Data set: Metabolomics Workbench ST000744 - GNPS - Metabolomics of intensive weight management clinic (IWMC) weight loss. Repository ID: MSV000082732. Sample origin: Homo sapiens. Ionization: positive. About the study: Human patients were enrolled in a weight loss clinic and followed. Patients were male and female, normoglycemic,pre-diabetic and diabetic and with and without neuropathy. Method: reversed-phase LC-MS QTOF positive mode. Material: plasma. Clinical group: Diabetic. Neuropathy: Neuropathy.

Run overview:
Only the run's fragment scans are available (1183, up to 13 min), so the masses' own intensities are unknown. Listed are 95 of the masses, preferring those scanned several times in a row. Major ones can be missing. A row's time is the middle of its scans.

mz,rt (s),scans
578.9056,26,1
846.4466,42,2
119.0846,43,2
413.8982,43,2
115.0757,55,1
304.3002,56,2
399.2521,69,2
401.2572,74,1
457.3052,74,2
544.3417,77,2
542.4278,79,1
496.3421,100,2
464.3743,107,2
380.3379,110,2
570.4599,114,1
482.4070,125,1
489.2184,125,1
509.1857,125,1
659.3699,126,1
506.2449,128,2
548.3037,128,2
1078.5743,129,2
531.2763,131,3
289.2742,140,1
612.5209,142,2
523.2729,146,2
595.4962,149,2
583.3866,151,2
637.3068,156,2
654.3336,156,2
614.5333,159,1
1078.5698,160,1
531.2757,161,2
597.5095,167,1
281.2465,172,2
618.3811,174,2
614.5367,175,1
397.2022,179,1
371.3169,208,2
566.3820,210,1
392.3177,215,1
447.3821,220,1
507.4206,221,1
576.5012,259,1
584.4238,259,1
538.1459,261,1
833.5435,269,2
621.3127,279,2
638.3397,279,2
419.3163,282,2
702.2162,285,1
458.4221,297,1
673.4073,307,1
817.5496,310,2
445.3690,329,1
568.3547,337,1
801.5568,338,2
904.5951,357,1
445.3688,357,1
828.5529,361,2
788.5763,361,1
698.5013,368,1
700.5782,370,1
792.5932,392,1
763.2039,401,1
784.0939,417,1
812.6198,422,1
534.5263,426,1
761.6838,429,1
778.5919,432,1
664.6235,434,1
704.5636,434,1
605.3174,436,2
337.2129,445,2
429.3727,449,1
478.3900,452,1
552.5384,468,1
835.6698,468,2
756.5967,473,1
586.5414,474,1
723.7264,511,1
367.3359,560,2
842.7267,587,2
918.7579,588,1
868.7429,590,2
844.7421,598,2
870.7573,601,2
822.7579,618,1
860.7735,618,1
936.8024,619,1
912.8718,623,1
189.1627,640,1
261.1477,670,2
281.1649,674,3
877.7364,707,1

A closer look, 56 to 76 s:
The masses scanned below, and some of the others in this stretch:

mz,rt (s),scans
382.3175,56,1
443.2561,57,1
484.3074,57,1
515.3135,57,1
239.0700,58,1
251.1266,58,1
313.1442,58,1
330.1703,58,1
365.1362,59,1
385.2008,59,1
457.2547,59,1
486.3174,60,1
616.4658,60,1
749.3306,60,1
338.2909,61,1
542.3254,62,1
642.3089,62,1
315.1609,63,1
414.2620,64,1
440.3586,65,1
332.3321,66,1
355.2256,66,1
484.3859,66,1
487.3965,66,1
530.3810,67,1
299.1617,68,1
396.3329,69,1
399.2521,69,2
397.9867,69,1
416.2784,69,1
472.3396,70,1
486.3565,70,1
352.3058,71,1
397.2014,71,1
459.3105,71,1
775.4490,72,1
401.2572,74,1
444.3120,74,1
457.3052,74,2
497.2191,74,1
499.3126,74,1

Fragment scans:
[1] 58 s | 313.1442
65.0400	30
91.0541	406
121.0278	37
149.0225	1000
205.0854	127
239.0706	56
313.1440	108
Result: Composition C19H21O4+; not identified further. Confidence 1.00. Likely class: Benzene and substituted derivatives.
Assigned peaks:
91.0541 = C7H7+
149.0225 = C8H5O3+ (loss of C11H16O)
205.0854 = C12H13O3+ (loss of C7H8O)
239.0706 = C15H11O3+ (loss of C4H10O)
313.1440 = C19H21O4+ precursor

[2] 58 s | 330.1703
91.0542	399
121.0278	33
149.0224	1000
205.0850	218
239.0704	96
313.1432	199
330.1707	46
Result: Composition C19H24NO4+; not identified further. Confidence 1.00.
Assigned peaks:
91.0542 = C7H7+
149.0224 = C8H5O3+ (loss of C11H19NO)
205.0850 = C12H13O3+ (loss of C7H11NO)
313.1432 = C19H21O4+ (loss of NH3)
330.1707 = C19H24NO4+ precursor

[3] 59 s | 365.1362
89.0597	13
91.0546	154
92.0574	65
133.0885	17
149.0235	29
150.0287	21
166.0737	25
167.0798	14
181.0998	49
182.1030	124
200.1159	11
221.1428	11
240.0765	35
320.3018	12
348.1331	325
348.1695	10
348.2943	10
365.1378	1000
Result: Tentatively Di(propylene glycol) dibenzoate, CC(COCC(C)OC(=O)c1ccccc1)OC(=O)c1ccccc1 (C20H22O5, [M+Na]+). This ion alone may not settle the call. Confidence 0.61.
Assigned peaks:
91.0546 = C7H7+
149.0235 = C8H5O3+
348.1331 = C20H21NaO4+•
365.1378 = C20H22NaO5+ precursor

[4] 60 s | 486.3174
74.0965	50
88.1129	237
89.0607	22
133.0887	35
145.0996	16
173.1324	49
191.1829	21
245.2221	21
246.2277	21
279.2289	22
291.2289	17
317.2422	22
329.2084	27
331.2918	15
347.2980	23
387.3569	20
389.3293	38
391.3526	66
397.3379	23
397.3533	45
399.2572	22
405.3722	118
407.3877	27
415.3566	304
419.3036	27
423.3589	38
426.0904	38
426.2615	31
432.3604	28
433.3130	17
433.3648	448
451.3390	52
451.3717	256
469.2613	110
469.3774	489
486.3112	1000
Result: Low-mass fragments fit 173.1324 C13H17+, 88.1129 C5H14N+, 74.0965 C4H12N+.

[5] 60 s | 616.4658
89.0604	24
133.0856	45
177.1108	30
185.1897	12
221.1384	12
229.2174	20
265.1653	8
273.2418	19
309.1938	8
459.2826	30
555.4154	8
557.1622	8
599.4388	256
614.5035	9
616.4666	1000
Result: C30H66NO11+; most likely C30H62O11 as [M+NH4]+. No structure assigned. Confidence 0.97.
Candidates for C30H62O11 [M+NH4]+, with the chance of each:
CCCCCCCCCCOCCOCCOCCOCCOCCOCCOCCOCCOCCOCCO, p=45%
CCCCCCC(CCC)OCCOCCOCCOCCOCCOCCOCCOCCOCCOCCO, p=5%
not listed, p=50%
Assigned peaks:
89.0604 = C4H9O2+
133.0856 = C6H13O3+
177.1108 = C8H17O4+
185.1897 = C12H25O+
221.1384 = C10H21O5+
229.2174 = C14H29O2+
273.2418 = C16H33O3+
459.2826 = C20H43O11+ (loss of C10H23N)
599.4388 = C30H63O11+ (loss of NH3)
616.4666 = C30H66NO11+ precursor

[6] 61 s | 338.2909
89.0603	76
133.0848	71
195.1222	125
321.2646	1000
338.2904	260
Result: C17H40NO5+; most likely C17H36O5 as [M+NH4]+. No structure assigned. Confidence 0.97.
Candidates for C17H36O5 [M+NH4]+, with the chance of each:
2-[2-[2-(2-nonoxyethoxy)ethoxy]ethoxy]ethanol, CCCCCCCCCOCCOCCOCCOCCO, p=16%
2-[2-[2-[2-(7-methyloctoxy)ethoxy]ethoxy]ethoxy]ethanol, CC(C)CCCCCCOCCOCCOCCOCCO, p=6%
not listed, p=78%
Assigned peaks:
195.1222 = C8H19O5+ (loss of C9H21N)
321.2646 = C17H37O5+ (loss of NH3)
338.2904 = C17H40NO5+ precursor

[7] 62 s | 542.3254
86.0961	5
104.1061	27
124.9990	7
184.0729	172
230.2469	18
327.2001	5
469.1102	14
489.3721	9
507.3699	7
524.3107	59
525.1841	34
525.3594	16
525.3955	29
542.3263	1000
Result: [M+H]+ of LPC 20:5, C28H48NO7P (rule-based lipid annotation).
Assigned peaks:
104.1061 = C5H14NO+
124.9990 = C2H6O4P+
184.0729 = C5H15NO4P+
230.2469 = C14H32NO+
524.3107 = C28H47NO6P+ (loss of H2O)
542.3263 = C28H49NO7P+ precursor

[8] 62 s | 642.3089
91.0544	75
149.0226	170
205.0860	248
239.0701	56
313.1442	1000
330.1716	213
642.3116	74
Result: Likely Benzyl butyl phthalate, CCCCOC(=O)c1ccccc1C(=O)OCc1ccccc1 or a close isomer (C19H20O4, [2M+NH4]+). Confidence 0.83. Likely class: Benzene and substituted derivatives. This ion alone may not settle the call.
Assigned peaks:
91.0544 = C7H7+
149.0226 = C8H5O3+
205.0860 = C12H13O3+
239.0701 = C15H11O3+
313.1442 = C19H21O4+
330.1716 = C19H24NO4+
642.3116 = C38H44NO8+ precursor

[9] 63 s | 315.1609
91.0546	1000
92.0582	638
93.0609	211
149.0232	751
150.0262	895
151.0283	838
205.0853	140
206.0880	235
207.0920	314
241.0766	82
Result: C19H23O4+; most likely C19H22O4 as [M+H]+. No structure assigned. Some main peaks are unassigned, so the spectrum may be mixed.

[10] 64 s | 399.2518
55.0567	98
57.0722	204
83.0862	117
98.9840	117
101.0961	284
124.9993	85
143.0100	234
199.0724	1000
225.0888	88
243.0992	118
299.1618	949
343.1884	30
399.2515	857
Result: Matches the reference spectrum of Tri(butoxyethyl)phosphate. Formula C18H39O7P, ion [M+H]+, structure CCCCOCCOP(=O)(OCCOCCCC)OCCOCCCC.
Assigned peaks:
83.0862 = C6H11+
98.9840 = H4O4P+
101.0961 = C6H13O+
124.9993 = C2H6O4P+
143.0100 = C2H8O5P+
199.0724 = C6H16O5P+
225.0888 = C8H18O5P+ (loss of C10H22O2)
243.0992 = C8H20O6P+ (loss of C10H20O)
299.1618 = C12H28O6P+ (loss of C6H12O)
399.2515 = C18H40O7P+ precursor

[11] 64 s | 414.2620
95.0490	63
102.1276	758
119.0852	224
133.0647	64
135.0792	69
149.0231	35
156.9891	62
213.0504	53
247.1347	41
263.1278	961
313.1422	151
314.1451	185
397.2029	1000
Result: Low-mass fragments fit 119.0852 C9H11+, 102.1276 C6H16N+.

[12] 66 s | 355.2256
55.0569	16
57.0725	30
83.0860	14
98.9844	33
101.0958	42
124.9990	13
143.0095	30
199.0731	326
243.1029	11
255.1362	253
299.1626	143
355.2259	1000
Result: C16H36O6P+; most likely C16H35O6P as [M+H]+. No structure assigned. Confidence 0.93.
Candidates for C16H35O6P [M+H]+, with the chance of each:
CCCCOCCOP(=O)(OCCCC)OCCOCCCC (in silico), p=21%
not listed, p=79%
Assigned peaks:
83.0860 = C6H11+
98.9844 = H4O4P+
101.0958 = C6H13O+
124.9990 = C2H6O4P+
143.0095 = C2H8O5P+
199.0731 = C6H16O5P+ (loss of C10H20O)
255.1362 = C10H24O5P+ (loss of C6H12O)
299.1626 = C12H28O6P+ (loss of C4H8)
355.2259 = C16H36O6P+ precursor

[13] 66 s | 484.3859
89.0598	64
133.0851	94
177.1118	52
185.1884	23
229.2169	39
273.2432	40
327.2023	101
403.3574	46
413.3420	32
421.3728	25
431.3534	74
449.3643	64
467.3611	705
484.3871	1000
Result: Best ion formula, uncertain: C24H54NO8+. This spectrum alone may not be enough to confirm it.

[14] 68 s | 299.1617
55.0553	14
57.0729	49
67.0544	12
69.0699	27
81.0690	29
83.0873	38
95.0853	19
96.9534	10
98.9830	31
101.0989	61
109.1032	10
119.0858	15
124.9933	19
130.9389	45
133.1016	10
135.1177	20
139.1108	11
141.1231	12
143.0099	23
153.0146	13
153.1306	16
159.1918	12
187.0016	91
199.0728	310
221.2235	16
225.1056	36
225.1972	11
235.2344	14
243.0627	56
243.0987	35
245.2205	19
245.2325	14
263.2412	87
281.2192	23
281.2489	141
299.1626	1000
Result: Best ion formula, uncertain: C12H28O6P+. Possibly formed in the source.

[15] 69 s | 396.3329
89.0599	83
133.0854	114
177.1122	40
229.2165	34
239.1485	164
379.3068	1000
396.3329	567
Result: Tentatively 2-[2-[2-[2-(2-decoxyethoxy)ethoxy]ethoxy]ethoxy]ethanol, CCCCCCCCCCOCCOCCOCCOCCOCCO or a related isomer (C20H42O6, [M+NH4]+). Confidence 0.51.
Candidates for C20H42O6 [M+NH4]+, with the chance of each:
2-[2-[2-[2-(2-decoxyethoxy)ethoxy]ethoxy]ethoxy]ethanol, CCCCCCCCCCOCCOCCOCCOCCOCCO, p=35%
CC(C)CCCCCCCOCCOCCOCCOCCOCCO, p=11%
CCCCCCC(C)CCOCCOCCOCCOCCOCCO, p=5%
CCCCC(C)CCCCOCCOCCOCCOCCOCCO, p=5%
CCCCCCCC(C)COCCOCCOCCOCCOCCO, p=5%
not listed, p=39%
Assigned peaks:
89.0599 = C4H9O2+
133.0854 = C6H13O3+
177.1122 = C8H17O4+
239.1485 = C10H23O6+ (loss of C10H23N)
379.3068 = C20H43O6+ (loss of NH3)
396.3329 = C20H46NO6+ precursor

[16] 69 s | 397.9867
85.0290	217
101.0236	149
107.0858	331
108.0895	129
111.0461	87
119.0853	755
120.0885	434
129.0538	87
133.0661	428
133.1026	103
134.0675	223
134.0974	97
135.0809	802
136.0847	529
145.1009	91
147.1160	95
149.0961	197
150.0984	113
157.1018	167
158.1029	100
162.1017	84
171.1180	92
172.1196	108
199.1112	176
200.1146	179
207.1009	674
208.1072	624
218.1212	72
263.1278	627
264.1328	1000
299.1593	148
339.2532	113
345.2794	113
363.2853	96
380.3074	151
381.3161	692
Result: Low-mass fragments fit 157.1018 C12H13+, 147.1160 C11H15+, 145.1009 C11H13+, 135.0809 C9H11O+, 119.0853 C9H11+, 107.0858 C8H11+, 101.0236 C4H5O3+, 85.0290 C4H5O2+.

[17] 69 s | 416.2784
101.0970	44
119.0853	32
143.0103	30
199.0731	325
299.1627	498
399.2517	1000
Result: Appears at about the same time as scan 10, and together they fit one molecule, C18H39O7P, as [M+H]+ there and [M+NH4]+ here. Likely Tri(butoxyethyl)phosphate, CCCCOCCOP(=O)(OCCOCCCC)OCCOCCCC (C18H39O7P, [M+NH4]+). Confidence 0.78.
Candidates for C18H39O7P [M+NH4]+, with the chance of each:
Tri(butoxyethyl)phosphate, CCCCOCCOP(=O)(OCCOCCCC)OCCOCCCC, p=78%
tris[2-(2-methylpropoxy)ethyl] phosphate, CC(C)COCCOP(=O)(OCCOCC(C)C)OCCOCC(C)C, p=8%
not listed, p=14%
Assigned peaks:
101.0970 = C6H13O+ (piece *CCOCCCC)
199.0731 = C6H16O5P+
299.1627 = C12H28O6P+ (piece *OP(=O)(OCCOCCCC)OCCOCCCC)
399.2517 = C18H40O7P+ (loss of NH3)

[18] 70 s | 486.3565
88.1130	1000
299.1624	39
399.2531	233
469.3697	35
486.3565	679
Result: Low-mass fragments fit 88.1130 C5H14N+. Candidate ion formulas, none certain: C30H48NO4+, score 0.17.

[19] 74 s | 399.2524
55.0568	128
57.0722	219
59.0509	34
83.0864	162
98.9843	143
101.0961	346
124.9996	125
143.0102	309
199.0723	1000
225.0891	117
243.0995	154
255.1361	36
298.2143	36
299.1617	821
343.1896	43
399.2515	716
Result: Level 2: Tri(butoxyethyl)phosphate | C18H39O7P | [M+H]+ | CCCCOCCOP(=O)(OCCOCCCC)OCCOCCCC.
Assigned peaks:
83.0864 = C6H11+
98.9843 = H4O4P+
101.0961 = C6H13O+
124.9996 = C2H6O4P+
143.0102 = C2H8O5P+
199.0723 = C6H16O5P+
225.0891 = C8H18O5P+ (loss of C10H22O2)
243.0995 = C8H20O6P+ (loss of C10H20O)
299.1617 = C12H28O6P+ (loss of C6H12O)
399.2515 = C18H40O7P+ precursor

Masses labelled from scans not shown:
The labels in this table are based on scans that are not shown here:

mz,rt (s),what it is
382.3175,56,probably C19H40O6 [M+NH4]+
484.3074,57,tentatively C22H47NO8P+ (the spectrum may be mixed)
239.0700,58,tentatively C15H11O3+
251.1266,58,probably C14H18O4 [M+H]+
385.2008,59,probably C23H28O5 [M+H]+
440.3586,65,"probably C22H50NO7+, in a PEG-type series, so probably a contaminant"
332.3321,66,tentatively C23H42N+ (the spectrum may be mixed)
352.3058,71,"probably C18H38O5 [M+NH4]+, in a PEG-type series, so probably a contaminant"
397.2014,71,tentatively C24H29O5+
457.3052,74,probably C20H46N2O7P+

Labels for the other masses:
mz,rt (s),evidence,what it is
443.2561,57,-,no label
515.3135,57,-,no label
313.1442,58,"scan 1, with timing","probably [M+H]+ of the molecule that gives 642.3089 (likely Benzyl butyl phthalate or an isomer), usually a lab contaminant"
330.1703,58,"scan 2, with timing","probably [M+NH4]+ of the molecule that gives 642.3089 (likely Benzyl butyl phthalate or an isomer), usually a lab contaminant"
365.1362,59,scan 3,"tentatively Di(propylene glycol) dibenzoate, C20H22O5 [M+Na]+, usually a lab contaminant"
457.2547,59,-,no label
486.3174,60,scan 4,no label
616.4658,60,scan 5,probably C30H62O11 [M+NH4]+
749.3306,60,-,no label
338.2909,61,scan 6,probably C17H36O5 [M+NH4]+
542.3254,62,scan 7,"LPC 20:5, C28H48NO7P [M+H]+"
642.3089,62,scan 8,"likely Benzyl butyl phthalate or an isomer, C19H20O4 [2M+NH4]+, usually a lab contaminant"
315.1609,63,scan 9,probably C19H22O4 [M+H]+ (the spectrum may be mixed)
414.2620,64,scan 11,no label
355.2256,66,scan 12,probably C16H35O6P [M+H]+
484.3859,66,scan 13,"tentatively C24H54NO8+, in a PEG-type series, so probably a contaminant"
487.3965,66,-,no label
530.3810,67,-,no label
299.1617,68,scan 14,tentatively C12H28O6P+
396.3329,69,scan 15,"tentatively 2-[2-[2-[2-(2-decoxyethoxy)ethoxy]ethoxy]ethoxy]ethanol or an isomer, C20H42O6 [M+NH4]+, usually a lab contaminant"
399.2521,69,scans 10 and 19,"putatively Tri(butoxyethyl)phosphate, C18H39O7P [M+H]+, usually a lab contaminant"
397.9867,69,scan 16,no label
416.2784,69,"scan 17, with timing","probably [M+NH4]+ of the molecule that gives 399.2521 (putatively Tri(butoxyethyl)phosphate), usually a lab contaminant"
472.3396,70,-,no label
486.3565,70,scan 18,no label
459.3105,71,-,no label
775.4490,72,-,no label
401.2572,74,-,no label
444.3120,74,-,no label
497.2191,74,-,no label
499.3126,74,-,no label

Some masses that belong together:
- At 62 s, 3 masses probably come from one molecule, likely Benzyl butyl phthalate or an isomer (C19H20O4), usually a lab contaminant: 642.3089 [2M+NH4]+, 313.1442 [M+H]+ and 330.1703 [M+NH4]+.
- At 69 s, 2 masses probably come from one molecule, putatively Tri(butoxyethyl)phosphate (C18H39O7P), usually a lab contaminant: 399.2521 [M+H]+ and 416.2784 [M+NH4]+.